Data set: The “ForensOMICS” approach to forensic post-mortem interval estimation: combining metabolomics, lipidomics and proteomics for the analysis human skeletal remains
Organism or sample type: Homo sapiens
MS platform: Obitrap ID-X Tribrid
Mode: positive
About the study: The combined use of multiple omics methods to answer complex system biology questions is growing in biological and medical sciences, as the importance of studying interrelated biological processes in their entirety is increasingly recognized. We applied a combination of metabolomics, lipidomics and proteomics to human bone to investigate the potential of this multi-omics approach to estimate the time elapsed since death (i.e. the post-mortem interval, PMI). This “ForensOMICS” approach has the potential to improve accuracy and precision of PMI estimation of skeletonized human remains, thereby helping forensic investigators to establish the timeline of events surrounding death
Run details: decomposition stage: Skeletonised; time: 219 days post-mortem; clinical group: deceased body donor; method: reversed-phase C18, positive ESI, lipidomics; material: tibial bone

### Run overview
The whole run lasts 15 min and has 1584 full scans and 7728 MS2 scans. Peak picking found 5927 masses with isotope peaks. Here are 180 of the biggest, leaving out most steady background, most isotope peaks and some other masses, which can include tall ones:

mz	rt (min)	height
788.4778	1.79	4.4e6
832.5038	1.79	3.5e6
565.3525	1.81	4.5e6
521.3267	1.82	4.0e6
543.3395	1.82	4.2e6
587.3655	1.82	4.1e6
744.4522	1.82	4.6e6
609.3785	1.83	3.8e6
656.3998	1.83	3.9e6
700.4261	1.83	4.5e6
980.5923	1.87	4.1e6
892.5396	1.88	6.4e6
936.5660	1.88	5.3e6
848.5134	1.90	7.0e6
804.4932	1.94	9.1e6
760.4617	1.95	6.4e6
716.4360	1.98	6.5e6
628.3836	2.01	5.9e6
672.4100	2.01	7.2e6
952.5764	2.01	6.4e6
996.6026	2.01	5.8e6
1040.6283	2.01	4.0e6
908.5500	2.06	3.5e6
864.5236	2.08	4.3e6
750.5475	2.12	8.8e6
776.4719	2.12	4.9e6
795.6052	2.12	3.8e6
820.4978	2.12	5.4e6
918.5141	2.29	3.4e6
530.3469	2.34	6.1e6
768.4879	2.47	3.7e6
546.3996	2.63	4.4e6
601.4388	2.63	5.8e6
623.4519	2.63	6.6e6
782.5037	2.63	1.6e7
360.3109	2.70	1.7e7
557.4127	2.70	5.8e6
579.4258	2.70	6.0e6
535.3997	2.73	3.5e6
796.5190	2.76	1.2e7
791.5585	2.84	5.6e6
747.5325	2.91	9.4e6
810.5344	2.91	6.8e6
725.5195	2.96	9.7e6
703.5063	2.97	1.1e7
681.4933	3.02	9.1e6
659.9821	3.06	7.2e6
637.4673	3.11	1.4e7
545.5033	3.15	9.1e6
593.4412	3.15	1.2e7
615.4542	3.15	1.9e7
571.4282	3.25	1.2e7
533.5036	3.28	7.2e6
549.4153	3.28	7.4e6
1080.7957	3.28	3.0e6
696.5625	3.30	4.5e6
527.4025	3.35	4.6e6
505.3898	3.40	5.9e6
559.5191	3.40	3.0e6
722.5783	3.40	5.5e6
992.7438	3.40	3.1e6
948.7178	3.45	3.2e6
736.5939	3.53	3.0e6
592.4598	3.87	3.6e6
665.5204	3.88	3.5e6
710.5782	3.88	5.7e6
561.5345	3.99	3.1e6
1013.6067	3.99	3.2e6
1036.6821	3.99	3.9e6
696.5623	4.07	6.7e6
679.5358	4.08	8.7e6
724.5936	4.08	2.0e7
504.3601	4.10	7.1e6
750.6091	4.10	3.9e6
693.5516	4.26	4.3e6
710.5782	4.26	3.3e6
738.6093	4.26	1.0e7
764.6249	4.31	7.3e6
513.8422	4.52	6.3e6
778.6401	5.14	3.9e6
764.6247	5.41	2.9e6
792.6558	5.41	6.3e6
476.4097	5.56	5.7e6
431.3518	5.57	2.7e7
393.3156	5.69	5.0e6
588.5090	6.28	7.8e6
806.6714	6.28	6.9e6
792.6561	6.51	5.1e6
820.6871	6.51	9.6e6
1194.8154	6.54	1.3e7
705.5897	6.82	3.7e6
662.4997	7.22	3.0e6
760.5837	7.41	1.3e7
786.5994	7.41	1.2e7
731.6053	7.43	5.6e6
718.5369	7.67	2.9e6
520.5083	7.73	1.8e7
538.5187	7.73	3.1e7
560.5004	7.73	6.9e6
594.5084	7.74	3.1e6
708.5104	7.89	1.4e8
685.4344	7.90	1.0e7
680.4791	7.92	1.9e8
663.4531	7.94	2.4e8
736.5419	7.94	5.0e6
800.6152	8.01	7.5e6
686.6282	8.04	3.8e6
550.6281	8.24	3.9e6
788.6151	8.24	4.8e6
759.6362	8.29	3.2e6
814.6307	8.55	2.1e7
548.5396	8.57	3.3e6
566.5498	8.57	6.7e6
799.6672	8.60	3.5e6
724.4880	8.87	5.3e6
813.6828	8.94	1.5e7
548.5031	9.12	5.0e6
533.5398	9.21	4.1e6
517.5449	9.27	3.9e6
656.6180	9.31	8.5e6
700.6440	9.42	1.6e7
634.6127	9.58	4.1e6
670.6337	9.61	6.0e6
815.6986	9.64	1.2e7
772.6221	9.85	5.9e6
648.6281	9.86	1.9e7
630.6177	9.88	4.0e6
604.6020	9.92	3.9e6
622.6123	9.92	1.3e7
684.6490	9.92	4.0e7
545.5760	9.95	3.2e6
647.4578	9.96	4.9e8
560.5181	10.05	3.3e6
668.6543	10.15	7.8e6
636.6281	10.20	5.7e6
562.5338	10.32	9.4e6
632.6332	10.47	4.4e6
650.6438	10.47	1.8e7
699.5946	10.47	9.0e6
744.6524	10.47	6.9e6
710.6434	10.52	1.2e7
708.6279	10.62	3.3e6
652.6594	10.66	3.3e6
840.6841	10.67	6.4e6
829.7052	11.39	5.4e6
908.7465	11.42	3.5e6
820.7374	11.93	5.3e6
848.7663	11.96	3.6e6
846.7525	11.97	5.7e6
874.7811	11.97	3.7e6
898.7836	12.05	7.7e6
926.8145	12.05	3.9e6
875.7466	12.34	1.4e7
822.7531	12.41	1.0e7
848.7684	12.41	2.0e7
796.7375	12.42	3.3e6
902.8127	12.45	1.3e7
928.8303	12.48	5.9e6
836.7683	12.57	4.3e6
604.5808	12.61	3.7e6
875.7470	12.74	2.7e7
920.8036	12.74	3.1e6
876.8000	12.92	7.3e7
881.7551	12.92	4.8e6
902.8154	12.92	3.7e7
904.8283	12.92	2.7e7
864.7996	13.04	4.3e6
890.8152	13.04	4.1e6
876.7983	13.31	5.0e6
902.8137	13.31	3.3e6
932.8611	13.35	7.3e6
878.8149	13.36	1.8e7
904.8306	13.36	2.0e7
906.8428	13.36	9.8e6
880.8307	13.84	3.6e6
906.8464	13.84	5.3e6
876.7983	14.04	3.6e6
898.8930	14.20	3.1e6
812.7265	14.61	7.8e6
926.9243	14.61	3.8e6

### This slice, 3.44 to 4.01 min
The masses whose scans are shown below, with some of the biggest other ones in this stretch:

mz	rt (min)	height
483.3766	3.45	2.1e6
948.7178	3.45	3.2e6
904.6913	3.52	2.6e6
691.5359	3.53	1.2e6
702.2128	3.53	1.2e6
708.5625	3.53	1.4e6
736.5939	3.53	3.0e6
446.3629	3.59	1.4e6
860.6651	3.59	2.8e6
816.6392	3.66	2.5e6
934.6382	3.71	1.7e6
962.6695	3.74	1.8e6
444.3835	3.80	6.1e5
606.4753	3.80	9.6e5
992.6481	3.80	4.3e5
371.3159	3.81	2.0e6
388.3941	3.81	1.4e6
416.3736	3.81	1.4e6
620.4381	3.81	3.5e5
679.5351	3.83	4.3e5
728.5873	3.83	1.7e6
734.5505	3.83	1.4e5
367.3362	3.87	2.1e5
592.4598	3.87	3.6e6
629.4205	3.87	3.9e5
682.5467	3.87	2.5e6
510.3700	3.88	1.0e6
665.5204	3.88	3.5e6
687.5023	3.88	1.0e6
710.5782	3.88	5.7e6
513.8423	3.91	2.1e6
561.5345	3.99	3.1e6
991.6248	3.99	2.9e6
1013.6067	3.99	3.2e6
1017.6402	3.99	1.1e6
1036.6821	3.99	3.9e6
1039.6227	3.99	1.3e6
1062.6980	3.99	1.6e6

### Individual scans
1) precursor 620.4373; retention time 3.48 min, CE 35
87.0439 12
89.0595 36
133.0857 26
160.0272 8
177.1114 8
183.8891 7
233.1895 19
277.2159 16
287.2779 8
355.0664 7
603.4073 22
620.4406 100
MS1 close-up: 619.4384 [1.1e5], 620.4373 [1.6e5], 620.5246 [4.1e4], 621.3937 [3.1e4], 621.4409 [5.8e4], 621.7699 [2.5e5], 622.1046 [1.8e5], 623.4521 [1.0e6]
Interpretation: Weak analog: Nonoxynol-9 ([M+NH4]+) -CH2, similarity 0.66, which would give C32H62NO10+. Low-mass fragments fit 89.0595 C4H9O2+, 87.0439 C4H7O2+. Possible markers: 89.0595 (polyethylene glycol unit).

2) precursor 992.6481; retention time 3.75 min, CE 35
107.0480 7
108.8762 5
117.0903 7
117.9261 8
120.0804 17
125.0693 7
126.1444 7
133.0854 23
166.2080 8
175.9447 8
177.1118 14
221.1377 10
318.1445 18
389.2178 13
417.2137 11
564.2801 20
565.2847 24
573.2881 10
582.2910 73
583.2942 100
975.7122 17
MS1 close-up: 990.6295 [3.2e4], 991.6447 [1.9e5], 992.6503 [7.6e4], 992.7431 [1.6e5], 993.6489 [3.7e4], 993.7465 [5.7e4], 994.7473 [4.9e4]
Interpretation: Low-mass fragments fit 120.0804 C8H10N+, 117.0903 C6H13O2+. Possible markers: 120.0804 (phenylalanine immonium). The spectrum may be mixed.

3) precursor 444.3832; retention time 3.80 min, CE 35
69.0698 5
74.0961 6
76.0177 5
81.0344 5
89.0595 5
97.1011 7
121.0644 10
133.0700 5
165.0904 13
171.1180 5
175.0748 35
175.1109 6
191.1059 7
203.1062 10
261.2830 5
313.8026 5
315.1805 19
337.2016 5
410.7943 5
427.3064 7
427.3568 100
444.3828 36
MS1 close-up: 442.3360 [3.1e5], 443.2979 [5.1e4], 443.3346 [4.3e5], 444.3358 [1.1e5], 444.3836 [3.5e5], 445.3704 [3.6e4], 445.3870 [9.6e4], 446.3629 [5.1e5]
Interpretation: The ion is best explained as C29H50NO2+.
Fragment ions:
  69.0698 = C5H9+
  74.0961 = C4H12N+
  97.1011 = C7H13+
  121.0644 = C8H9O+
  165.0904 = C10H13O2+
  175.0748 = C11H11O2+
  175.1109 = C12H15O+
  191.1059 = C12H15O2+
  203.1062 = C13H15O2+
  427.3568 = C29H47O2+
  444.3828 = precursor

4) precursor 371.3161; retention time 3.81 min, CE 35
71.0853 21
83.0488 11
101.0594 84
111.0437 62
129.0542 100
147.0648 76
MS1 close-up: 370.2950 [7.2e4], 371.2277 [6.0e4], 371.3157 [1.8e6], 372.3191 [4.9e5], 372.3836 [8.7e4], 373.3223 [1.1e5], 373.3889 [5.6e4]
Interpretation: Di(2-ethylhexyl) adipate, C22H42O4, [M+H]+, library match (level 2). SMILES CCCCC(CC)COC(=O)CCCCC(=O)OCC(CC)CCCC.
Fragment ions:
  71.0853 = C5H11+
  83.0488 = C5H7O+
  101.0594 = C5H9O2+
  111.0437 = C6H7O2+
  129.0542 = C6H9O3+
  147.0648 = C6H11O4+

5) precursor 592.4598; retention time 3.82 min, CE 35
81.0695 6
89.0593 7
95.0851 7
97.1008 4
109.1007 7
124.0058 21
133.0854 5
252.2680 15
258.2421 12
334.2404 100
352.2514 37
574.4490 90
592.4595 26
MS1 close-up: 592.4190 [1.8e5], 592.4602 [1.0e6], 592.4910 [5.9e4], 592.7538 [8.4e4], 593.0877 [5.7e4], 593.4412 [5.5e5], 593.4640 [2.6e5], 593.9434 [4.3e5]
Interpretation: Likely formula C32H65NO6S ([M+H]+, ion C32H66NO6S+). Estimated probability 0.91.
Fragment ions:
  81.0695 = C6H9+
  95.0851 = C7H11+
  97.1008 = C7H13+
  109.1007 = C8H13+
  124.0058 = C2H6NO3S+
  252.2680 = C17H34N+
  258.2421 = C15H32NO2+
  334.2404 = C17H36NO3S+
  352.2514 = C17H38NO4S+
  574.4490 = C32H64NO5S+
  592.4595 = precursor
Chance of each structure for C32H65NO6S [M+H]+:
  CC(C)CCCCCCCCCCCC(O)C(CS(=O)(=O)O)NC(=O)C(O)CCCCCCCCCCC(C)C (0.23)
  CCCCCCCCCCCCCCC(O)C(CS(=O)(=O)O)NC(=O)C(O)CCCCCCCCCCCCC (0.03)
  something else (0.74)

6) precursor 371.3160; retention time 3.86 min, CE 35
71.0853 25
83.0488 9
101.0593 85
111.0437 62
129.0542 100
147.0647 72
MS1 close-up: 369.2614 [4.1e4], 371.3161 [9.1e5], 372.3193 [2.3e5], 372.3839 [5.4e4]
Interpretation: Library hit: Di(2-ethylhexyl) adipate; C22H42O4; [M+H]+; CCCCC(CC)COC(=O)CCCCC(=O)OCC(CC)CCCC.
Fragment ions:
  71.0853 = C5H11+
  83.0488 = C5H7O+
  101.0593 = C5H9O2+
  111.0437 = C6H7O2+
  129.0542 = C6H9O3+
  147.0647 = C6H11O4+

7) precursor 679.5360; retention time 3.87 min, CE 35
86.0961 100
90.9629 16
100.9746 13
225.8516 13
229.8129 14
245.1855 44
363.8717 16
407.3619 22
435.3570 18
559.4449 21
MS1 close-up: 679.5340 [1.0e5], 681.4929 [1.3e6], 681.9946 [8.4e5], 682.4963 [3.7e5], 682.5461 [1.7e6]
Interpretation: Likely formula C38H70N4O6 ([M+H]+, ion C38H71N4O6+). Estimated probability 0.74.
Fragment ions:
  86.0961 = C5H12N+
  245.1855 = C12H25N2O3+
  407.3619 = C25H47N2O2+
  435.3570 = C26H47N2O3+
  559.4449 = C34H59N2O4+
Chance of each structure for C38H70N4O6 [M+H]+:
  CCCCCCCCCCCC1CC(=O)NC(CC(C)C)C(=O)NC(CC(C)C)C(=O)NC(CC(C)C)C(=O)NC(CC(C)C)C(=O)O1 (in silico) (0.12)
  CCCCCCCCCCCC1CC(=O)NC(CC(C)C)C(=O)NC(CC(C)C)C(=O)NC(CC(C)C)C(=O)NC(C(C)CC)C(=O)O1 (in silico) (0.05)
  something else (0.83)

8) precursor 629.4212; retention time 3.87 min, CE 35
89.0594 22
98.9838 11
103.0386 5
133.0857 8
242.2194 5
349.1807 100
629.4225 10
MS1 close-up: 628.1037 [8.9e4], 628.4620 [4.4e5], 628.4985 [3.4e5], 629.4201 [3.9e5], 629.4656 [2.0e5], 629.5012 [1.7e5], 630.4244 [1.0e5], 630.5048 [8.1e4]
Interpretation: Low-mass fragments fit 103.0386 C4H7O3+, 89.0594 C4H9O2+. Possible markers: 89.0594 (polyethylene glycol unit).

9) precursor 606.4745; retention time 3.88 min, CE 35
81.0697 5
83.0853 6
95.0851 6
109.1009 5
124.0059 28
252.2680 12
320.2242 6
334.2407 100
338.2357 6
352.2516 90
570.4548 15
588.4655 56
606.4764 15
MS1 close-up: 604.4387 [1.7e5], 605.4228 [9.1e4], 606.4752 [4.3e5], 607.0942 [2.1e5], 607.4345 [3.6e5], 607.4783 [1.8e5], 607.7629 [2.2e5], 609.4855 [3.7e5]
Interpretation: Likely formula C33H67NO6S ([M+H]+, ion C33H68NO6S+). Estimated probability 0.84.
Fragment ions:
  81.0697 = C6H9+
  83.0853 = C6H11+
  95.0851 = C7H11+
  109.1009 = C8H13+
  124.0059 = C2H6NO3S+
  252.2680 = C17H34N+
  320.2242 = C16H34NO3S+
  334.2407 = C17H36NO3S+
  338.2357 = C16H36NO4S+
  352.2516 = C17H38NO4S+
  570.4548 = C33H64NO4S+
  588.4655 = C33H66NO5S+
  606.4764 = precursor
Chance of each structure for C33H67NO6S [M+H]+:
  CC(C)CCCCCCCCCCCC(O)C(=O)NC(CS(=O)(=O)O)C(O)CCCCCCCCCCCC(C)C (in silico) (0.07)
  CCCCCCCCCCCCCCC(O)C(=O)NC(CS(=O)(=O)O)C(O)CCCCCCCCCCCCCC (0.04)
  something else (0.89)

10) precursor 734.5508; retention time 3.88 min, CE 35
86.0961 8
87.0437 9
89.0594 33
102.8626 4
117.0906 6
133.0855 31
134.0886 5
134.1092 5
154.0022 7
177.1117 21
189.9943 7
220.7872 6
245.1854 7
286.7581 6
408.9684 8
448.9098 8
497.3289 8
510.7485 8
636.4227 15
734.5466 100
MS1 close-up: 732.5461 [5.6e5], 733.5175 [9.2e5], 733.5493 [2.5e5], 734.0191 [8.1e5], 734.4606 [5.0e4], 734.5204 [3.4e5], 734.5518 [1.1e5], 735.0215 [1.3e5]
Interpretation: Low-mass fragments fit 117.0906 C6H13O2+, 89.0594 C4H9O2+, 87.0437 C4H7O2+, 86.0961 C5H12N+. Possible markers: 89.0594 (polyethylene glycol unit), 86.0961 (leucine or isoleucine immonium). The spectrum may be mixed.

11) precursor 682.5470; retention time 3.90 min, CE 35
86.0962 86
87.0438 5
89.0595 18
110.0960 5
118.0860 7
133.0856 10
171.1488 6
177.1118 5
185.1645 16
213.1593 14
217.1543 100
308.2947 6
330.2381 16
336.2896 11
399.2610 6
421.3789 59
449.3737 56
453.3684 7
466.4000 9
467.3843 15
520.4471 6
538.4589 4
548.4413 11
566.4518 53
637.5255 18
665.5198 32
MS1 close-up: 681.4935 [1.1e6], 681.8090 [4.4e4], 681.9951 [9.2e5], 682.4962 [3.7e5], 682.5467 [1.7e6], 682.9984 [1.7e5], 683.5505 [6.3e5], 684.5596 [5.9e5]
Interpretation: Likely formula C37H68N4O6 ([M+NH4]+, ion C37H72N5O6+). Estimated probability 0.78.
Fragment ions:
  86.0962 = C5H12N+
  87.0438 = C4H7O2+
  110.0960 = C7H12N+
  118.0860 = C5H12NO2+
  171.1488 = C9H19N2O+
  185.1645 = C10H21N2O+
  213.1593 = C11H21N2O2+
  217.1543 = C10H21N2O3+
  308.2947 = C20H38NO+
  330.2381 = C16H32N3O4+
  336.2896 = C21H38NO2+
  421.3789 = C26H49N2O2+
  449.3737 = C27H49N2O3+
  453.3684 = C26H49N2O4+
  466.4000 = C27H52N3O3+
  467.3843 = C27H51N2O4+
  548.4413 = C32H58N3O4+
  566.4518 = C32H60N3O5+
  637.5255 = C36H69N4O5+
  665.5198 = C37H69N4O6+

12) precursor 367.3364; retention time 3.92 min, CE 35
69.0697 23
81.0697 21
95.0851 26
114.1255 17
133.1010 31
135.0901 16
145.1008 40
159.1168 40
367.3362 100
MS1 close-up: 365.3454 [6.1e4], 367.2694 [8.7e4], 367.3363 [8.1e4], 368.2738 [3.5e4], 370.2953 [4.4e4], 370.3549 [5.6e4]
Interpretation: Likely formula C27H46O2 ([M+H-2H2O]+, ion C27H43+). Estimated probability 0.93. The spectrum may be mixed.
Fragment ions:
  69.0697 = C5H9+
  81.0697 = C6H9+
  95.0851 = C7H11+
  145.1008 = C11H13+
  159.1168 = C12H15+
  367.3362 = precursor
Chance of each structure for C27H46O2 [M+H-2H2O]+:
  7alpha-Hydroxycholesterol, CC(C)CCCC(C)C1CCC2C3C(O)C=C4CC(O)CCC4(C)C3CCC12C (0.23)
  CC(C)CCCC(C)C1CCC2(O)C3CC=C4CC(O)CCC4(C)C3CCC12C (0.12)
  CC(C)CCCC(C)C1(O)CCC2C3CC=C4CC(O)CCC4(C)C3CCC21C (0.10)
  4beta-hydroxy-cholesterol (LMST01010014), CC(C)CCCC(C)C1CCC2C3CC=C4C(O)C(O)CCC4(C)C3CCC12C (0.09)
  CC(C)CCCC(C)C1CCC2C3C=CC4(O)CC(O)CCC4(C)C3CCC12C (0.07)
  something else (0.39)

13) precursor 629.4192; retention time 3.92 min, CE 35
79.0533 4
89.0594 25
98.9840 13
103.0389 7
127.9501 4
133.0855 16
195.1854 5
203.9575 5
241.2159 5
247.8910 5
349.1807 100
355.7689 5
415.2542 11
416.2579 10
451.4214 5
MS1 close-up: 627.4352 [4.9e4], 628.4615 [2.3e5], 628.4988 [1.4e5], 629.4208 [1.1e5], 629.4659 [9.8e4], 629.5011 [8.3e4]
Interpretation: Low-mass fragments fit 103.0389 C4H7O3+, 89.0594 C4H9O2+. Possible markers: 89.0594 (polyethylene glycol unit). The spectrum may be mixed.

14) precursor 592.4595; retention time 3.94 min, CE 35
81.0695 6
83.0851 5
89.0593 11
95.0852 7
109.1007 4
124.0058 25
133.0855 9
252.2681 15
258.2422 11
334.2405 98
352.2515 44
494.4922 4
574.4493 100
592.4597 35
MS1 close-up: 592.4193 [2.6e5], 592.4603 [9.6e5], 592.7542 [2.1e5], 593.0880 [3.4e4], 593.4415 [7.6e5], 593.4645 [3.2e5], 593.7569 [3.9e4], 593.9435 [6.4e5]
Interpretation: Likely formula C32H65NO6S ([M+H]+, ion C32H66NO6S+). Estimated probability 0.90.
Fragment ions:
  81.0695 = C6H9+
  83.0851 = C6H11+
  95.0852 = C7H11+
  109.1007 = C8H13+
  124.0058 = C2H6NO3S+
  252.2681 = C17H34N+
  258.2422 = C15H32NO2+
  334.2405 = C17H36NO3S+
  352.2515 = C17H38NO4S+
  494.4922 = C32H64NO2+
  574.4493 = C32H64NO5S+
  592.4597 = precursor
Chance of each structure for C32H65NO6S [M+H]+:
  CC(C)CCCCCCCCCCCC(O)C(CS(=O)(=O)O)NC(=O)C(O)CCCCCCCCCCC(C)C (0.22)
  CCCCCCCCCCCCCCC(O)C(CS(=O)(=O)O)NC(=O)C(O)CCCCCCCCCCCCC (0.03)
  something else (0.75)

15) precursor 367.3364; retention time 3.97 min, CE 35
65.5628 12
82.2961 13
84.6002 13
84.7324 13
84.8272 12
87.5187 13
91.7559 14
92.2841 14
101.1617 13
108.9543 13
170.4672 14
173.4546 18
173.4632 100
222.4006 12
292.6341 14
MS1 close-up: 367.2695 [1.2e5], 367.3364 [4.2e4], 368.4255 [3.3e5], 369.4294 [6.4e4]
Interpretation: Composition C27H43+; not identified further. A better scan would help confirm this. Some main peaks are unassigned, so the spectrum may be mixed. The spectrum may be mixed.

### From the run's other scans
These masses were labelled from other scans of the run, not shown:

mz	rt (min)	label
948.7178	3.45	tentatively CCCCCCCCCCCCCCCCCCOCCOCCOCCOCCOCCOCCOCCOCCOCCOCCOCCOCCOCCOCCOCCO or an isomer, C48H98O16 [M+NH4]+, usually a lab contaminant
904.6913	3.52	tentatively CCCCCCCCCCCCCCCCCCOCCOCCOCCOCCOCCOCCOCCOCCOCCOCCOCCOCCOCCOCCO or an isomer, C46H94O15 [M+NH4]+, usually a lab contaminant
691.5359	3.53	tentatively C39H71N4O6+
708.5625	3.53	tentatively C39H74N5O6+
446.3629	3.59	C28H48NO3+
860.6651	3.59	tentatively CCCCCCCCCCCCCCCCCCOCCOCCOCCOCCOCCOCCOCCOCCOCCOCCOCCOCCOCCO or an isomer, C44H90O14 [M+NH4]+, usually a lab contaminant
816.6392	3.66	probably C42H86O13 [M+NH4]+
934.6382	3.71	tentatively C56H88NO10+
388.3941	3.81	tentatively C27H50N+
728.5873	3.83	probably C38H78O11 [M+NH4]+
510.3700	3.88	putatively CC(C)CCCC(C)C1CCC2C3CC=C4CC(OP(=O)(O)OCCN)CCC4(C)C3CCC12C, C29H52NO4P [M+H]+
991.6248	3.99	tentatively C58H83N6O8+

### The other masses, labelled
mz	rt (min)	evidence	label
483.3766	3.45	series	probably a PEG-type polymer or detergent, one of a series 44.026 Da apart in neutral mass
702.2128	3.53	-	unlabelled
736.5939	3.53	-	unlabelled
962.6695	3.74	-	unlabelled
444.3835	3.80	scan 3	C29H50NO2+
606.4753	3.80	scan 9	probably C33H67NO6S [M+H]+
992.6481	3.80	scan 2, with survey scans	probably an isotope peak of 991.6447
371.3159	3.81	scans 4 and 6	putatively Di(2-ethylhexyl) adipate, C22H42O4 [M+H]+, usually a lab contaminant
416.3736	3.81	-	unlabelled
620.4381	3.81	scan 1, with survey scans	probably an isotope peak of 619.4381
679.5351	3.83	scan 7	probably C38H70N4O6 [M+H]+
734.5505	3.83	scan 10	unlabelled
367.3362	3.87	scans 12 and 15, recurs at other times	probably C27H46O2 [M+H-2H2O]+ (the spectrum may be mixed) (perhaps background, or a peak's tail)
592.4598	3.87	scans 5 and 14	probably C32H65NO6S [M+H]+
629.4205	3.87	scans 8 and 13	unlabelled
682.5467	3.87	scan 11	probably C37H68N4O6 [M+NH4]+
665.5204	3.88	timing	probably [M+H]+ of the molecule that gives 682.5467 (C37H68N4O6)
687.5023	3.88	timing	probably [M+Na]+ of the molecule that gives 682.5467 (C37H68N4O6)
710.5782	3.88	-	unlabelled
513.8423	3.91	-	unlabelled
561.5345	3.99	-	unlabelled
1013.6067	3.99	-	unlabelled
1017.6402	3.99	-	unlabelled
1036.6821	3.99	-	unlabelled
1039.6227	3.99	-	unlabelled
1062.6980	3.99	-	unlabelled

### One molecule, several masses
- At 3.87 min, 3 masses probably come from one molecule, C37H68N4O6: 682.5467 [M+NH4]+, 665.5204 [M+H]+ and 687.5023 [M+Na]+.